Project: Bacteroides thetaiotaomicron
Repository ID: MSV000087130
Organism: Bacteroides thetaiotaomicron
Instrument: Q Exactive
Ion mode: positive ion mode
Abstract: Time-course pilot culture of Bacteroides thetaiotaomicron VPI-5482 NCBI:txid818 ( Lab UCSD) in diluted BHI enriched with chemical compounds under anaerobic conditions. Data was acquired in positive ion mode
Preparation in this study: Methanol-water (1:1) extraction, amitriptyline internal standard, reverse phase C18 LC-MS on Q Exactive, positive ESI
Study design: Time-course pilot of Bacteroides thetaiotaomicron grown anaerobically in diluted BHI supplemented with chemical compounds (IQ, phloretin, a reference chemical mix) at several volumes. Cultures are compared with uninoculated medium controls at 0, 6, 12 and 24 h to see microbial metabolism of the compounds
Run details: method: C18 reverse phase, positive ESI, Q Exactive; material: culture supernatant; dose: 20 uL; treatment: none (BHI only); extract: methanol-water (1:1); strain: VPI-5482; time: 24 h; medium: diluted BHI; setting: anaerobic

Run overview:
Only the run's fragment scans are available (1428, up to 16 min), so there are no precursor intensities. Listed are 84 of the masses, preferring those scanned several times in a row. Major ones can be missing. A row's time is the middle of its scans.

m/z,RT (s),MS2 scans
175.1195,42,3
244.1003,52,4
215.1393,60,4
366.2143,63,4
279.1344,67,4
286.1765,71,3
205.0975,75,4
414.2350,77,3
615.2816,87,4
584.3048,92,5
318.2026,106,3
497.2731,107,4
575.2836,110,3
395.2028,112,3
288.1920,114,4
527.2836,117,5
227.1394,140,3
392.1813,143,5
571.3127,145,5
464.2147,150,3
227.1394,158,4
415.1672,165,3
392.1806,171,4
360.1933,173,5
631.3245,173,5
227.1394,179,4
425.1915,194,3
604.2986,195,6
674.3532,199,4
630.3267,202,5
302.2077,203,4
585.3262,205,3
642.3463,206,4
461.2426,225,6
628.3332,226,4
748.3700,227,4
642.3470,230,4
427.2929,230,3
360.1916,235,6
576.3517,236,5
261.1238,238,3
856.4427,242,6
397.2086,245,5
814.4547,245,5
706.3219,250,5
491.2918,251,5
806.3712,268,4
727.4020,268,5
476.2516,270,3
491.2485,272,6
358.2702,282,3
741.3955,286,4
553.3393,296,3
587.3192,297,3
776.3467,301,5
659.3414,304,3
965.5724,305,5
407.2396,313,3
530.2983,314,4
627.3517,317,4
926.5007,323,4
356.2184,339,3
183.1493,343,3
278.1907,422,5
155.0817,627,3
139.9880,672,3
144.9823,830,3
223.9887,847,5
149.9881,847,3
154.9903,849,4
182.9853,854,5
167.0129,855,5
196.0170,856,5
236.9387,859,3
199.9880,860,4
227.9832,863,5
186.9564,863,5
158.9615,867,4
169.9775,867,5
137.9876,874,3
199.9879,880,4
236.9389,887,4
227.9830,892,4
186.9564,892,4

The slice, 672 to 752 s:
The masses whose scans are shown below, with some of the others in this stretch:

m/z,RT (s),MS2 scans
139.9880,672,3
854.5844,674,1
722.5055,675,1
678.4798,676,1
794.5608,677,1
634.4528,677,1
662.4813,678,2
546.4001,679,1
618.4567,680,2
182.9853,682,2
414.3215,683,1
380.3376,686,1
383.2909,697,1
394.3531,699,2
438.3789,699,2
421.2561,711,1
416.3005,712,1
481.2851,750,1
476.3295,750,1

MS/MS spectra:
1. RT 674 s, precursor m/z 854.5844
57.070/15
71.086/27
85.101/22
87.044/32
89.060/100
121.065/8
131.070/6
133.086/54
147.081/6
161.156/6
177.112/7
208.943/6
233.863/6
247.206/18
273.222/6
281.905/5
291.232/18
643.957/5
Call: Tentatively CCCCCCCCCc1ccc(OCCOCCOCCOCCOCCOCCOCCOCCOCCOCCOCCOCCOCCOCCO)cc1 or a related isomer (C43H80O15, [M+NH4]+).
Possible structures for C43H80O15 [M+NH4]+ (probability):
  33% CCCCCCCCCc1ccc(OCCOCCOCCOCCOCCOCCOCCOCCOCCOCCOCCOCCOCCOCCO)cc1
  6% CCC(C)CCC(CC)c1ccc(OCCOCCOCCOCCOCCOCCOCCOCCOCCOCCOCCOCCOCCOCCO)cc1
  4% CCCCCCC(C)(C)c1ccc(OCCOCCOCCOCCOCCOCCOCCOCCOCCOCCOCCOCCOCCOCCO)cc1
  57% something else

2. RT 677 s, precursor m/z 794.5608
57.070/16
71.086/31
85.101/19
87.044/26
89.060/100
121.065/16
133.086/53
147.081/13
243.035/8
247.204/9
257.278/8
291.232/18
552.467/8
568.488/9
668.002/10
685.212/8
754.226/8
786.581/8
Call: Low-mass fragments fit 133.086 C6H13O3+, 89.060 C4H9O2+, 87.044 C4H7O2+, 85.101 C6H13+, 71.086 C5H11+. Often a marker: 133.086 (polyethylene glycol unit), 89.060 (polyethylene glycol unit); isomers are possible. Formula: undetermined. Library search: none.

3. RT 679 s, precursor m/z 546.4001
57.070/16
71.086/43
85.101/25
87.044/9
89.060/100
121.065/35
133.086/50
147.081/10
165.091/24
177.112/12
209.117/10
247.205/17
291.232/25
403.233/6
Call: [M+NH4]+ of C29H52O8; best candidate, uncertain: CCCCCCCCCc1ccc(OCCOCCOCCOCCOCCOCCOCCO)cc1. Likely class: Phenol ethers.
Possible structures for C29H52O8 [M+NH4]+ (probability):
  55% CCCCCCCCCc1ccc(OCCOCCOCCOCCOCCOCCOCCO)cc1
  9% CCCCCCC(C)(C)c1ccc(OCCOCCOCCOCCOCCOCCOCCO)cc1
  4% CCC(C)CCC(CC)c1ccc(OCCOCCOCCOCCOCCOCCOCCO)cc1
  32% something else

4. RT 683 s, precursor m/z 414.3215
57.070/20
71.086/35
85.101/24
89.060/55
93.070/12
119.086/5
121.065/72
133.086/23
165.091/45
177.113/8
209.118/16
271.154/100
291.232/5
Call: Assigned ions: 271.154 C14H23O5+, 165.091 C10H13O2+, 121.065 C8H9O+, 71.086 C5H11+. Tentatively nonoxynol 4, CCCCCCCCCc1ccc(OCCOCCOCCOCCO)cc1 or a related isomer (C23H40O5, [M+NH4]+).

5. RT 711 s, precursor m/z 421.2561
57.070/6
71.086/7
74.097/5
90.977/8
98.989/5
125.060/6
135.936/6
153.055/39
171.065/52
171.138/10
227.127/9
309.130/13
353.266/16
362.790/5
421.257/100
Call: Likely formula C22H38O6 ([M+Na]+, ion C22H38NaO6+). This scan alone may not settle the call.

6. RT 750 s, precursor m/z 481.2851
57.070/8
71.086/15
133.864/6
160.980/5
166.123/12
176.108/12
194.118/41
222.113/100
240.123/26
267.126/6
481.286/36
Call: Best ion formula, uncertain: C28H43NaO3P+. Another ion of the same compound would help confirm this.

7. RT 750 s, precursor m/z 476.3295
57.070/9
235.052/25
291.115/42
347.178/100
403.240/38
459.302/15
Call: Precursor loses NH3 to 459.302. [M+NH4]+ of C28H43O3P; best candidate, uncertain: bis(2,4-ditert-butylphenyl) hydrogen phosphite, CC(C)(C)c1ccc(OP(O)Oc2ccc(C(C)(C)C)cc2C(C)(C)C)c(C(C)(C)C)c1. Likely class: Benzene and substituted derivatives.
Possible structures for C28H43O3P [M+NH4]+ (probability):
  57% bis(2,4-ditert-butylphenyl) hydrogen phosphite, CC(C)(C)c1ccc(OP(O)Oc2ccc(C(C)(C)C)cc2C(C)(C)C)c(C(C)(C)C)c1
  43% something else

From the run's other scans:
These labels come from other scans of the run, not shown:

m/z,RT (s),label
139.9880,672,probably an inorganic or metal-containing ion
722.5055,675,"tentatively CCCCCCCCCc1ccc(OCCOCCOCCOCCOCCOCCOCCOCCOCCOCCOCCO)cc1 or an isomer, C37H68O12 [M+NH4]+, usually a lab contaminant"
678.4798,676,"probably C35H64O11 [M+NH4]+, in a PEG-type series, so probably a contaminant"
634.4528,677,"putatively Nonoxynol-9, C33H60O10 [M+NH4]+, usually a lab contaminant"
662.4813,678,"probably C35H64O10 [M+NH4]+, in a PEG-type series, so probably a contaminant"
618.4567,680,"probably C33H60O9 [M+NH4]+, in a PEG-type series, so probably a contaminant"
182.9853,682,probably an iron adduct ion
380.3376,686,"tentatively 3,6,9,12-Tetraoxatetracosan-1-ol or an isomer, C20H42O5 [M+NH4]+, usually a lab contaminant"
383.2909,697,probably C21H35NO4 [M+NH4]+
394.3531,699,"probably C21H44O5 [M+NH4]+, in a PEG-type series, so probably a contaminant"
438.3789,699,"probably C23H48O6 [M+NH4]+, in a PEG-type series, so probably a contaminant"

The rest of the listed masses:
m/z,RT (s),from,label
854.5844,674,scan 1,"tentatively CCCCCCCCCc1ccc(OCCOCCOCCOCCOCCOCCOCCOCCOCCOCCOCCOCCOCCOCCO)cc1 or an isomer, C43H80O15 [M+NH4]+, usually a lab contaminant"
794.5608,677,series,"likely an ethoxylated polymer, in a series with steps of C2H4O"
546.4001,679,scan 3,"tentatively CCCCCCCCCc1ccc(OCCOCCOCCOCCOCCOCCOCCO)cc1, C29H52O8 [M+NH4]+, usually a lab contaminant"
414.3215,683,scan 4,"tentatively nonoxynol 4 or an isomer, C23H40O5 [M+NH4]+, usually a lab contaminant"
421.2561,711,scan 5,probably C22H38O6 [M+Na]+
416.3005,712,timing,probably [M+NH4]+ of the molecule that gives 421.2561 (C22H38O6)
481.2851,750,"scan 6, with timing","probably [M+Na]+ of the molecule that gives 476.3295 (C28H43O3P), usually a lab contaminant"
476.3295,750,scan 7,"tentatively bis(2,4-ditert-butylphenyl) hydrogen phosphite, C28H43O3P [M+NH4]+, usually a lab contaminant"

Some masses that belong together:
- At 711 s, 2 masses probably come from one molecule, C22H38O6: 421.2561 [M+Na]+ and 416.3005 [M+NH4]+.
- At 750 s, 2 masses probably come from one molecule, tentatively bis(2,4-ditert-butylphenyl) hydrogen phosphite (C28H43O3P), usually a lab contaminant: 476.3295 [M+NH4]+ and 481.2851 [M+Na]+.